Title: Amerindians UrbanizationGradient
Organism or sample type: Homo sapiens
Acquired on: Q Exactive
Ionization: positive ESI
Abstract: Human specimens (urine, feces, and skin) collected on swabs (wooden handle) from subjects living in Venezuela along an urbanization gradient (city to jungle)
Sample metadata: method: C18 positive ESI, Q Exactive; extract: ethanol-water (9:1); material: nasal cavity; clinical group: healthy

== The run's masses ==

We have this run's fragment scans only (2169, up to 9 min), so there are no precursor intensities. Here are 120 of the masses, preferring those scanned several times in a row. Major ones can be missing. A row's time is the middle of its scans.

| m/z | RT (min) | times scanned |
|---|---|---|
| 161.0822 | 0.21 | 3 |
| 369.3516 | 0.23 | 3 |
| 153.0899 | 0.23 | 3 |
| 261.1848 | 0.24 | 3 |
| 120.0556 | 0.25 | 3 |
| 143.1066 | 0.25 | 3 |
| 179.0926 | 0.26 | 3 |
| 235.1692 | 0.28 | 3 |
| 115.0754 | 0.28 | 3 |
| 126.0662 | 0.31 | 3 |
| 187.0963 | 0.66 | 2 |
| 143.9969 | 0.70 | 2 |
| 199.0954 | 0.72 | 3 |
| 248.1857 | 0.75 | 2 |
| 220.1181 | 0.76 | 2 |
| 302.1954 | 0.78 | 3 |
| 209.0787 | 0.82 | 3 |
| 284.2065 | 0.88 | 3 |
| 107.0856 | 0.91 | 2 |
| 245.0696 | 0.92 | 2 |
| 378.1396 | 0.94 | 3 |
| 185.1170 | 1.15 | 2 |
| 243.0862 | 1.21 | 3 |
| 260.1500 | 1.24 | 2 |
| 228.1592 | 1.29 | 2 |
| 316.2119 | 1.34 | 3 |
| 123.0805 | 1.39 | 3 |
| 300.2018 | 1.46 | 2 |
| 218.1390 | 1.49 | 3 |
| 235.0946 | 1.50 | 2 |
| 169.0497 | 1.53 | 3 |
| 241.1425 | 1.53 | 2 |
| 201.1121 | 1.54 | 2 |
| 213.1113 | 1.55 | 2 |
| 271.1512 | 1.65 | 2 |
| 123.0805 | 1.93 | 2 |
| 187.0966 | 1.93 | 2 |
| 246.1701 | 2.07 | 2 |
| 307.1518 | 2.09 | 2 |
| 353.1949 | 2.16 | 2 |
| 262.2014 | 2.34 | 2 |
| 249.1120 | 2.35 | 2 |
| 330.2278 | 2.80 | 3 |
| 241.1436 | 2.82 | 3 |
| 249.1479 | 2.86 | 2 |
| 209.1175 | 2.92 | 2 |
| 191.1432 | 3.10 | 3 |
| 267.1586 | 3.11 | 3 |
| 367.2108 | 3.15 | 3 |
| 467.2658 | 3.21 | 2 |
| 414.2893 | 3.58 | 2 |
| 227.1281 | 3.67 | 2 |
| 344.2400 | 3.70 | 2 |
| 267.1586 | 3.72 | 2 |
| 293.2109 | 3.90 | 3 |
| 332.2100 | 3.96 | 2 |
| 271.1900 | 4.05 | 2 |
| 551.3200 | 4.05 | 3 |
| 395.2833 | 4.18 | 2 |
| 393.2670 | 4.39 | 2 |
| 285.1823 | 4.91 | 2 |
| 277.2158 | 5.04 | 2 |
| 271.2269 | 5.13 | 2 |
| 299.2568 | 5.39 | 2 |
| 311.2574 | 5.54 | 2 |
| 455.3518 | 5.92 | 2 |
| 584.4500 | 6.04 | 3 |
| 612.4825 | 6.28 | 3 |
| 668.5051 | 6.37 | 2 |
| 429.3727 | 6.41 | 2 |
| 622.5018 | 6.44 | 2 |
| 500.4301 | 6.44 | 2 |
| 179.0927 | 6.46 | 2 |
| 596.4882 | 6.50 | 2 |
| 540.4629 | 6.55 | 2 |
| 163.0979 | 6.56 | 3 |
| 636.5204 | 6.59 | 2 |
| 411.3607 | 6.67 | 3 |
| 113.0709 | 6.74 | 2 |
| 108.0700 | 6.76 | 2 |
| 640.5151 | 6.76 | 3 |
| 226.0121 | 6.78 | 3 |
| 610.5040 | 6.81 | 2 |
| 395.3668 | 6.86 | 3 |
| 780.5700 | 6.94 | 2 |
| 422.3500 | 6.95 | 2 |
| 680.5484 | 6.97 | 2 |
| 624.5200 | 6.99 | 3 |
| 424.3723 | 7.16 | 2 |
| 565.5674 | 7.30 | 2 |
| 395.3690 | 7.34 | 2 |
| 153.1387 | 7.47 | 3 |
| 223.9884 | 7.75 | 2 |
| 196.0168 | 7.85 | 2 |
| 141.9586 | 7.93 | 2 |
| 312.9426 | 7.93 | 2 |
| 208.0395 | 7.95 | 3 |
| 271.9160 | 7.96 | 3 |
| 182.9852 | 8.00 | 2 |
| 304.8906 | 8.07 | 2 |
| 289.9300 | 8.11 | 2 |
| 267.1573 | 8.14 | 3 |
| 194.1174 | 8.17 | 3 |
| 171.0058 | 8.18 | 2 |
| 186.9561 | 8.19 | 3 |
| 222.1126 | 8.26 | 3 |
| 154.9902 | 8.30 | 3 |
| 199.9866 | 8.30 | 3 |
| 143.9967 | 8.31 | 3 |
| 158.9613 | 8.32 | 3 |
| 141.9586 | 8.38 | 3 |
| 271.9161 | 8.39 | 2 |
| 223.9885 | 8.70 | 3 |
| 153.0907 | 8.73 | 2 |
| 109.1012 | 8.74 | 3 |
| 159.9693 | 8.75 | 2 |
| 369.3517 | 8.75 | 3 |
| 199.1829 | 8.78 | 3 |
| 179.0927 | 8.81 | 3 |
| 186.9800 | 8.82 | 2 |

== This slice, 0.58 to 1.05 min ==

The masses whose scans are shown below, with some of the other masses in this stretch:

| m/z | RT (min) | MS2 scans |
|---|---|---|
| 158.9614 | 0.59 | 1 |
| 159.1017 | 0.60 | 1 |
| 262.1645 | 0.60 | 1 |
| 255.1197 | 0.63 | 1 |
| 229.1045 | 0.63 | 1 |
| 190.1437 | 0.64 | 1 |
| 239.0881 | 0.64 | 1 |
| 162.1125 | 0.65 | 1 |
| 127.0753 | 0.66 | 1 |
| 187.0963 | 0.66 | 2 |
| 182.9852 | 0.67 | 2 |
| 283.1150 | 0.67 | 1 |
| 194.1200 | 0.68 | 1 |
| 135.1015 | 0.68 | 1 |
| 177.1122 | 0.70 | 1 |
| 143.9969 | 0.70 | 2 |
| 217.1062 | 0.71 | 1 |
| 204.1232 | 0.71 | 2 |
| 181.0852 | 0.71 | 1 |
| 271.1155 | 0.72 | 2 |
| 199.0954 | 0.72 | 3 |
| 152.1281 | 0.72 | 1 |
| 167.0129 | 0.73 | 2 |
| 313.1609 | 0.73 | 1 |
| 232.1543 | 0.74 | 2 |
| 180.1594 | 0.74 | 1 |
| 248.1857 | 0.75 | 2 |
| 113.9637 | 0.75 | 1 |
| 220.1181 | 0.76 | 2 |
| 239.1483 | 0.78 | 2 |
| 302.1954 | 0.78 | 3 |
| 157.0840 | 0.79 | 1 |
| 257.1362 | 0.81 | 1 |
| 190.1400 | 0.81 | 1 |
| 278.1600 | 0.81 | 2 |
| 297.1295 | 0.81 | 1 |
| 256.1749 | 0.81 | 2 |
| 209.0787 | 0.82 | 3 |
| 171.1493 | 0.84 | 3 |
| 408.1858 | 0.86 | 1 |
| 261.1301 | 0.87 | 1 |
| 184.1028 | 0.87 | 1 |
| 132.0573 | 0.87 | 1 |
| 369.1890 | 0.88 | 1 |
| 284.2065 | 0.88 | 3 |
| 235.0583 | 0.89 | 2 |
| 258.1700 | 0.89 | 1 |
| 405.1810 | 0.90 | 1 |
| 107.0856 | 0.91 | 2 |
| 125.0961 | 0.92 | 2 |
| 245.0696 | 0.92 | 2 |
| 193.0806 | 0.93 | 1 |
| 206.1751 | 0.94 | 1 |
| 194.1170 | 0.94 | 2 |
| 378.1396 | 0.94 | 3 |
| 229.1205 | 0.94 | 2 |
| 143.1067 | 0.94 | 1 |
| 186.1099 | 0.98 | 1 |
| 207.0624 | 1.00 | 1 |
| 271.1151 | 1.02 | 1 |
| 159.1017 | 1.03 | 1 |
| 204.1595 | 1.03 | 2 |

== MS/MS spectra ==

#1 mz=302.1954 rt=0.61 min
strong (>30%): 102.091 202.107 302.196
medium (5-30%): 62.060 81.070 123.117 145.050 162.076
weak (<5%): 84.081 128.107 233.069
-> Ion C15H28NO5+, likely [M+H]+ of C15H27NO5; structure open. Confidence 0.75.
Ranked candidates for C15H27NO5 [M+H]+:
  CC1(C)CC(OC(=O)CCC(=O)O)CC(C)(C)N1CCO 0.24
  CC1(C)CC(O)CC(C)(C)N1C(CCCC(=O)O)C(=O)O (in silico) 0.03
  something else 0.73
Peak formulas, by exact mass:
  302.196 C15H28NO5+ (precursor)
  202.107 C9H16NO4+
  162.076 C6H12NO4+
  145.050 C6H9O4+
  128.107 C7H14NO+
  123.117 C9H15+
  102.091 C5H12NO+
  84.081 C5H10N+
  81.070 C6H9+
  62.060 C2H8NO+

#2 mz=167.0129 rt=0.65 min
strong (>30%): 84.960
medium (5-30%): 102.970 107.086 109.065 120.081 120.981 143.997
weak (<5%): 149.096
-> Reads as inorganic or metal-containing ion. Confidence 0.80.

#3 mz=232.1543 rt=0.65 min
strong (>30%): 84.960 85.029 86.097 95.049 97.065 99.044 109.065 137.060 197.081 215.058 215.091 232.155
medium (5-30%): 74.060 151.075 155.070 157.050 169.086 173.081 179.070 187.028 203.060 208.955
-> Ion formula probably C11H22NO4+. Confidence 0.89.
Peak formulas, by exact mass:
  232.155 C11H22NO4+ (precursor)
  173.081 C8H13O4+
  169.086 C9H13O3+
  155.070 C8H11O3+
  151.075 C9H11O2+
  137.060 C8H9O2+
  109.065 C7H9O+
  99.044 C5H7O2+
  97.065 C6H9O+
  95.049 C6H7O+
  86.097 C5H12N+
  85.029 C4H5O2+
  74.060 C3H8NO+

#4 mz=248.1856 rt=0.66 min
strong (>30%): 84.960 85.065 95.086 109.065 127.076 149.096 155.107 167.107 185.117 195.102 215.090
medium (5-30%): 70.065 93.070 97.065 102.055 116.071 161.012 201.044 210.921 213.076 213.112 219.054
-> Ion formula probably C12H26NO4+. Confidence 0.90.
Peak formulas, by exact mass:
  185.117 C10H17O3+
  167.107 C10H15O2+
  155.107 C9H15O2+
  149.096 C10H13O+
  127.076 C7H11O2+
  109.065 C7H9O+
  97.065 C6H9O+
  95.086 C7H11+
  93.070 C7H9+
  85.065 C5H9O+

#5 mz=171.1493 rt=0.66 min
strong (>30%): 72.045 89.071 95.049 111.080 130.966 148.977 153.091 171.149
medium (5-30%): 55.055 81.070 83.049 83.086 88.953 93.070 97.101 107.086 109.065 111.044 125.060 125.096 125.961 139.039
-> Ion C9H19N2O+, likely [M+H]+ of C9H18N2O; structure open. A better scan would help confirm this. Confidence 0.82.
Ranked candidates for C9H18N2O [M+H]+:
  3-Cyclohexyl-1,1-dimethylurea, CN(C)C(=O)NC1CCCCC1 0.19
  something else 0.81
Peak formulas, by exact mass:
  171.149 C9H19N2O+ (precursor)
  111.080 C7H11O+
  107.086 C8H11+
  97.101 C7H13+
  93.070 C7H9+
  89.071 C3H9N2O+
  83.086 C6H11+
  83.049 C5H7O+
  81.070 C6H9+
  72.045 C3H6NO+
  55.055 C4H7+

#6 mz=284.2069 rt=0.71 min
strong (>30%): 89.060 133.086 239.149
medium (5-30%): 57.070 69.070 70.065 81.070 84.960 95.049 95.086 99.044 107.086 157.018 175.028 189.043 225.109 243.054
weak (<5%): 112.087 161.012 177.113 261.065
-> Ion C12H30NO6+, likely [M+NH4]+ of C12H26O6; structure open. Confidence 0.85. Likely class: Organooxygen compounds.
Ranked candidates for C12H26O6 [M+NH4]+:
  3,6,9,12,15-Pentaoxaheptadecan-1-ol, CCOCCOCCOCCOCCOCCO 0.54
  something else 0.46
Peak formulas, by exact mass:
  239.149 C10H23O6+
  107.086 C8H11+
  99.044 C5H7O2+
  95.086 C7H11+
  95.049 C6H7O+
  89.060 C4H9O2+
  81.070 C6H9+
  69.070 C5H9+
  57.070 C4H9+

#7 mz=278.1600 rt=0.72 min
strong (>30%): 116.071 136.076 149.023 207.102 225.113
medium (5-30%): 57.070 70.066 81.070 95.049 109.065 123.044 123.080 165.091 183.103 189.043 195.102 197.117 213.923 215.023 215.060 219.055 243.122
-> Ion formula probably C12H24NO6+. Confidence 0.81.
Peak formulas, by exact mass:
  243.122 C12H19O5+
  225.113 C12H17O4+
  207.102 C12H15O3+
  197.117 C11H17O3+
  195.102 C11H15O3+
  183.103 C10H15O3+
  165.091 C10H13O2+
  149.023 C8H5O3+
  123.044 C7H7O2+
  109.065 C7H9O+
  95.049 C6H7O+
  81.070 C6H9+
  57.070 C4H9+

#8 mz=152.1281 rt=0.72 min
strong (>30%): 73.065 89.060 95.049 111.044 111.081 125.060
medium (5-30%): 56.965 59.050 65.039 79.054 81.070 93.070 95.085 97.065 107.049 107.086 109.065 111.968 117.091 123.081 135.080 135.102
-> Tentatively 2-(2-Ethoxyethoxy)ethanol, CCOCCOCCO (C6H14O3, [M+NH4]+).

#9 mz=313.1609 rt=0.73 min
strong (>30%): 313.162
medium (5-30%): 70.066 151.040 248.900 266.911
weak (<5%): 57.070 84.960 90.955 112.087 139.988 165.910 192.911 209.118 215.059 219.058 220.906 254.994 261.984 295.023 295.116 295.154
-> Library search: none. No confident formula. By mass alone: 70.066 C4H8N+, 57.070 C4H9+. Often a marker: 70.066 (proline immonium); isomers are possible.

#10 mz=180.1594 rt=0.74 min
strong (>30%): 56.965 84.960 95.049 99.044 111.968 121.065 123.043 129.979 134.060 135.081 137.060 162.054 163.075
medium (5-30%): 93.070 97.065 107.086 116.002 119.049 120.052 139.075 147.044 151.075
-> Ion formula probably C8H22NO3+. This ion alone may not settle the call. Some main peaks are unassigned, so the spectrum may be mixed.

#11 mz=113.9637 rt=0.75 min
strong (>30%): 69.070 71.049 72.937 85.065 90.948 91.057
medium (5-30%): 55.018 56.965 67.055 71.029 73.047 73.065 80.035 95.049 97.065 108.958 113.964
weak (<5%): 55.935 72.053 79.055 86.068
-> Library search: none. No confident formula.

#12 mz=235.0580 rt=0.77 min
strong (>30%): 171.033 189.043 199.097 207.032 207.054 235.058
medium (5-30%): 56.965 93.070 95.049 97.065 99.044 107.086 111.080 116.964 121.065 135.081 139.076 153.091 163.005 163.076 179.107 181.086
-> Ion formula probably C10H12NaO5+. A better scan would help confirm this. Some main peaks are unassigned, so the spectrum may be mixed.

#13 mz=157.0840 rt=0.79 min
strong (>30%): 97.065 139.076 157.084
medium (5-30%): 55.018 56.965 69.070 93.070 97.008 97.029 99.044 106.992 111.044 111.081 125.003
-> Elutes with scan 8, and the two masses fit one molecule, C6H14O3, as [M+NH4]+ there and [M+Na]+ here. So this ion is probably C6H14NaO3+.
Peak formulas, by exact mass:
  157.084 C6H14NaO3+ (precursor)
  97.065 C6H9O+
  69.070 C5H9+
  55.018 C3H3O+

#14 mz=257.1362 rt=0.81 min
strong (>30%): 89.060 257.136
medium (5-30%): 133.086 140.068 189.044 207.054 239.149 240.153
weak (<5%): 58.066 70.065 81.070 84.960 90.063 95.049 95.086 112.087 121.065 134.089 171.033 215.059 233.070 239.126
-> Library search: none. No confident formula. Mass differences fit H2O to 239.126. By mass alone: 95.086 C7H11+, 89.060 C4H9O2+, 81.070 C6H9+, 70.065 C4H8N+, 58.066 C3H8N+. Often a marker: 89.060 (polyethylene glycol unit); isomers are possible.

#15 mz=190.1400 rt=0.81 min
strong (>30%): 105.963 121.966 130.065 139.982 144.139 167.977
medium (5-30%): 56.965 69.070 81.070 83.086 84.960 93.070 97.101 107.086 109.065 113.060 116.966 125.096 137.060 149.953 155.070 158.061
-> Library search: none. No confident formula.

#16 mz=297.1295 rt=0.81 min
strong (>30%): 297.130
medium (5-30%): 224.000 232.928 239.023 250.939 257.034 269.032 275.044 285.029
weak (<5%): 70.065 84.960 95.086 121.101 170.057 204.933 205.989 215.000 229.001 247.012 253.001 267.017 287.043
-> Reads as inorganic or metal-containing ion. A better scan would help confirm this. Confidence 0.78.

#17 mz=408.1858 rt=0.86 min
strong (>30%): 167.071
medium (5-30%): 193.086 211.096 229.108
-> Tentatively COc1cc(CC(O)CO)cc(OC)c1OC1OC(CO)C(O)C(O)C1O or a related isomer (C17H26O10, [M+NH4]+). Confidence 0.53.
Peak formulas, by exact mass:
  229.108 C11H17O5+
  211.096 C11H15O4+
  193.086 C11H13O3+
  167.071 C9H11O3+

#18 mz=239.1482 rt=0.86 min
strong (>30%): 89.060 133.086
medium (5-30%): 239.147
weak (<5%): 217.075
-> Likely pentaethylene glycol, OCCOCCOCCOCCOCCO (C10H22O6, [M+H]+). Confidence 0.88.
Ranked candidates for C10H22O6 [M+H]+:
  pentaethylene glycol, OCCOCCOCCOCCOCCO 0.88
  something else 0.12
Peak formulas, by exact mass:
  239.147 C10H23O6+ (precursor)
  89.060 C4H9O2+

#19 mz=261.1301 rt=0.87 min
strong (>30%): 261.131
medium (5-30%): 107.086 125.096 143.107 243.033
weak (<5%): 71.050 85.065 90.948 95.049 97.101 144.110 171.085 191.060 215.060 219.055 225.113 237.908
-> Likely pentaethylene glycol, OCCOCCOCCOCCOCCO (C10H22O6, [M+Na]+). This ion alone may not settle the call. Confidence 0.71.
Peak formulas, by exact mass:
  261.131 C10H22NaO6+ (precursor)
  143.107 C8H15O2+
  107.086 C8H11+
  97.101 C7H13+
  95.049 C6H7O+
  85.065 C5H9O+
  71.050 C4H7O+

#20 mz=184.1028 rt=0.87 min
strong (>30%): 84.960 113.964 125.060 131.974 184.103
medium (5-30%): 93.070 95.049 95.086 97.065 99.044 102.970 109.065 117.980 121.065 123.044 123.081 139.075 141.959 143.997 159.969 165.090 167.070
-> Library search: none. No confident formula.

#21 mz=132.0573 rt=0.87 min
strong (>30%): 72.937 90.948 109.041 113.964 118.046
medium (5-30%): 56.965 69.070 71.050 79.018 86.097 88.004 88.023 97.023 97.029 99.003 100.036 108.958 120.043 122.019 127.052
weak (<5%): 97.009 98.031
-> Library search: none. No confident formula. By mass alone: 79.018 C5H3O+, 69.070 C5H9+.

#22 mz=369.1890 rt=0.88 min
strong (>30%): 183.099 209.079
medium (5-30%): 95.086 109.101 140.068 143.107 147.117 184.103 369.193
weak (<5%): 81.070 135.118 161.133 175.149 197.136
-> Ion formula probably C17H30NaO7+. This spectrum alone may not be enough to confirm it. Confidence 0.57.
Peak formulas, by exact mass:
  369.193 C17H30NaO7+ (precursor)
  209.079 C9H14NaO4+
  183.099 C8H16NaO3+
  175.149 C13H19+
  161.133 C12H17+
  147.117 C11H15+
  143.107 C8H15O2+
  135.118 C10H15+
  109.101 C8H13+
  95.086 C7H11+
  81.070 C6H9+

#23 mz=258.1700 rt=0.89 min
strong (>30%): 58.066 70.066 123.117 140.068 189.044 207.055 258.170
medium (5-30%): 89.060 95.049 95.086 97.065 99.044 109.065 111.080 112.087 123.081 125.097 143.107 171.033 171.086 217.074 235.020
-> Ion formula probably C13H24NO4+. Confidence 0.63.
Peak formulas, by exact mass:
  258.170 C13H24NO4+ (precursor)
  143.107 C8H15O2+
  123.117 C9H15+
  111.080 C7H11O+
  109.065 C7H9O+
  99.044 C5H7O2+
  97.065 C6H9O+
  95.086 C7H11+
  95.049 C6H7O+
  89.060 C4H9O2+

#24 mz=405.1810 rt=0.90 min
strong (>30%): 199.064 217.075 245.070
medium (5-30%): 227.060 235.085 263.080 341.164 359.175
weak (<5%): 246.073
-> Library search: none. Candidate ion formulas, none certain: C16H29N4O6S+, score 0.09. Mass differences fit CH2O2 to 359.175.

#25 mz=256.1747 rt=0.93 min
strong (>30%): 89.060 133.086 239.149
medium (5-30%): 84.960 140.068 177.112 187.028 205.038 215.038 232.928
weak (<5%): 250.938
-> Appears at about the same time as scan 18, and the two masses fit one molecule, C10H22O6, as [M+H]+ there and [M+NH4]+ here. Likely pentaethylene glycol, OCCOCCOCCOCCOCCO (C10H22O6, [M+NH4]+). Confidence 0.88. Likely class: Organooxygen compounds.
Ranked candidates for C10H22O6 [M+NH4]+:
  pentaethylene glycol, OCCOCCOCCOCCOCCO 0.88
  something else 0.12
Peak formulas, by exact mass:
  239.149 C10H23O6+
  177.112 C8H17O4+
  89.060 C4H9O2+

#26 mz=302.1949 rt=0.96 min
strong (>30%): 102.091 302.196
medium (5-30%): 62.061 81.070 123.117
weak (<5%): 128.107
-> Tentatively CC1(C)CC(OC(=O)CCC(=O)O)CC(C)(C)N1CCO (C15H27NO5, [M+H]+). Confidence 0.65.
Ranked candidates for C15H27NO5 [M+H]+:
  CC1(C)CC(OC(=O)CCC(=O)O)CC(C)(C)N1CCO 0.65
  CC1(C)CC(O)CC(C)(C)N1CCOC(=O)CCC(=O)O 0.05
  CCON1C(C)(C)CC(OC(=O)CCC(=O)O)CC1(C)C 0.04
  CC(O)N1C(C)(C)CC(OC(=O)CCC(=O)O)CC1(C)C 0.03
  something else 0.23
Peak formulas, by exact mass:
  302.196 C15H28NO5+ (precursor)
  128.107 C7H14NO+
  123.117 C9H15+
  102.091 C5H12NO+
  81.070 C6H9+
  62.061 C2H8NO+

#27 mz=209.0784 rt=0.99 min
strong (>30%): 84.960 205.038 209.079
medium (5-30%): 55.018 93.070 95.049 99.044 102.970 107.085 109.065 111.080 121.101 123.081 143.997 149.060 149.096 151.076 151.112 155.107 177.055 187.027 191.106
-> Composition C9H14NaO4+; not identified further. This ion alone may not settle the call.

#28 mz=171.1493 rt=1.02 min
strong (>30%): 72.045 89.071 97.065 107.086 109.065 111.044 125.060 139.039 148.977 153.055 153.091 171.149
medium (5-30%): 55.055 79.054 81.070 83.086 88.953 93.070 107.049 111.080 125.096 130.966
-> Ion formula probably C9H19N2O+. Some main peaks are unassigned, so the spectrum may be mixed.

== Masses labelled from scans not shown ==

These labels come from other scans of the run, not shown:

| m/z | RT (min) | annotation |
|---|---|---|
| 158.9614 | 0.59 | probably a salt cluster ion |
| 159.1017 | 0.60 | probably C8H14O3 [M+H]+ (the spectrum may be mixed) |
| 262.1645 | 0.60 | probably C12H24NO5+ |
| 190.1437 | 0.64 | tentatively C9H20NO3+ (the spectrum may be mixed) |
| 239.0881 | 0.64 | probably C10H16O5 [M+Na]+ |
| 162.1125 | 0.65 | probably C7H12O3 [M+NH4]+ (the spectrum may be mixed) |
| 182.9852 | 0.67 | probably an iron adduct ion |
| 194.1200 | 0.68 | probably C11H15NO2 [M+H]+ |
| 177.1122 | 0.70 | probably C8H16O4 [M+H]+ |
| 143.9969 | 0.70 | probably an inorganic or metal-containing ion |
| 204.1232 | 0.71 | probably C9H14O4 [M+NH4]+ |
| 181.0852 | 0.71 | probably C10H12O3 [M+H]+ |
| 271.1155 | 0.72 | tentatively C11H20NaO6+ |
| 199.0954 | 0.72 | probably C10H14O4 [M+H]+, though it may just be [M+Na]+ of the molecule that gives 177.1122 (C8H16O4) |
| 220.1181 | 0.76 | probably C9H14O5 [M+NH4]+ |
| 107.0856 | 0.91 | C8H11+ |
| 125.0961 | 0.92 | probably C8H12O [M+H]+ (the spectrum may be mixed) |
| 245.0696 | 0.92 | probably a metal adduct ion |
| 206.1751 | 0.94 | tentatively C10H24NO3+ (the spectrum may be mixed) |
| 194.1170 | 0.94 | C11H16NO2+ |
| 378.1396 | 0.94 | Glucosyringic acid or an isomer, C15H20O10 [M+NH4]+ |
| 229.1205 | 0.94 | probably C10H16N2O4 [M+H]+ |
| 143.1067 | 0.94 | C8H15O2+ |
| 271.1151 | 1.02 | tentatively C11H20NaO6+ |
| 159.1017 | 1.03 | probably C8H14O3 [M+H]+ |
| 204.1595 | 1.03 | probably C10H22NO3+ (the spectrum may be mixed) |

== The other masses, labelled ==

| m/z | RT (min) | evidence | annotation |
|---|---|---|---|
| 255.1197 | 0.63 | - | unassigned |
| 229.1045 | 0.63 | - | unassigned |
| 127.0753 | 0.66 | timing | probably [M+H-H2O]+ of the molecule that gives 162.1125 (C7H12O3) |
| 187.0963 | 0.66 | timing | probably [M+H]+ of the molecule that gives 204.1232 (C9H14O4) |
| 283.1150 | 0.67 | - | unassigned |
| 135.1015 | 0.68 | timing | probably [M+H]+ of the molecule that gives 152.1281 (tentatively 2-(2-Ethoxyethoxy)ethanol), usually a lab contaminant |
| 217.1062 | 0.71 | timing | probably [M+H]+ of the molecule that gives 239.0881 (C10H16O5) |
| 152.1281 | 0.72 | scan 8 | tentatively 2-(2-Ethoxyethoxy)ethanol, C6H14O3 [M+NH4]+, usually a lab contaminant |
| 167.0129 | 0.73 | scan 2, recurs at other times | probably an inorganic or metal-containing ion (perhaps background, or a peak's tail) |
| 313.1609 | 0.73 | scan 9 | unassigned |
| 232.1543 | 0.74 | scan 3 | tentatively C11H22NO4+ |
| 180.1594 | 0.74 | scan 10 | tentatively C8H22NO3+ (the spectrum may be mixed) |
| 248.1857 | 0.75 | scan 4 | tentatively C12H26NO4+ |
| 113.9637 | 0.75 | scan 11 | unassigned |
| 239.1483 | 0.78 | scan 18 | likely pentaethylene glycol, C10H22O6 [M+H]+, usually a lab contaminant |
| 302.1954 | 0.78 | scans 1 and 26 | tentatively CC1(C)CC(OC(=O)CCC(=O)O)CC(C)(C)N1CCO, C15H27NO5 [M+H]+, usually a lab contaminant |
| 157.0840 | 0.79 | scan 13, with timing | probably [M+Na]+ of the molecule that gives 152.1281 (tentatively 2-(2-Ethoxyethoxy)ethanol), usually a lab contaminant |
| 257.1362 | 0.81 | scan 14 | unassigned |
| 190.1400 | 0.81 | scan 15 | unassigned |
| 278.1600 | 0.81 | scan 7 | tentatively C12H24NO6+ |
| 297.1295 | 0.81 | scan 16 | probably an inorganic or metal-containing ion |
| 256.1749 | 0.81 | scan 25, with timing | probably [M+NH4]+ of the molecule that gives 239.1483 (likely pentaethylene glycol), usually a lab contaminant |
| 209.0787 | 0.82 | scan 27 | probably C9H14NaO4+ |
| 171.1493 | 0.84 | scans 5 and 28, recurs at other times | probably C9H18N2O [M+H]+ (perhaps background, or a peak's tail) |
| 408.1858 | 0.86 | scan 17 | tentatively COc1cc(CC(O)CO)cc(OC)c1OC1OC(CO)C(O)C(O)C1O or an isomer, C17H26O10 [M+NH4]+ |
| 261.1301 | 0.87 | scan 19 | likely pentaethylene glycol, C10H22O6 [M+Na]+, usually a lab contaminant |
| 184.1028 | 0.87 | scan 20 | unassigned |
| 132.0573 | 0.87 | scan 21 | unassigned |
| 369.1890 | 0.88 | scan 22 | tentatively C17H30NaO7+ |
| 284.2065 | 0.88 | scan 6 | probably C12H26O6 [M+NH4]+ |
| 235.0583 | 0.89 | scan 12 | tentatively C10H12NaO5+ (the spectrum may be mixed) |
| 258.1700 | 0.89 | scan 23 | tentatively C13H24NO4+ |
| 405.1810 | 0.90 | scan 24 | unassigned |
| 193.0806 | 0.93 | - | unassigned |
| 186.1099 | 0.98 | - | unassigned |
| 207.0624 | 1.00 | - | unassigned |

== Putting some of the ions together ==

- At 0.64 min, 2 masses probably come from one molecule, C10H16O5: 239.0881 [M+Na]+ and 217.1062 [M+H]+.
- At 0.65 min, 2 masses probably come from one molecule, C7H12O3: 162.1125 [M+NH4]+ and 127.0753 [M+H-H2O]+.
- At 0.71 min, 2 masses probably come from one molecule, C9H14O4: 204.1232 [M+NH4]+ and 187.0963 [M+H]+.
- At 0.72 min, 3 masses probably come from one molecule, tentatively 2-(2-Ethoxyethoxy)ethanol (C6H14O3), usually a lab contaminant: 152.1281 [M+NH4]+, 135.1015 [M+H]+ and 157.0840 [M+Na]+.
- At 0.78 min, 2 masses probably come from one molecule, likely pentaethylene glycol (C10H22O6), usually a lab contaminant: 239.1483 [M+H]+ and 256.1749 [M+NH4]+.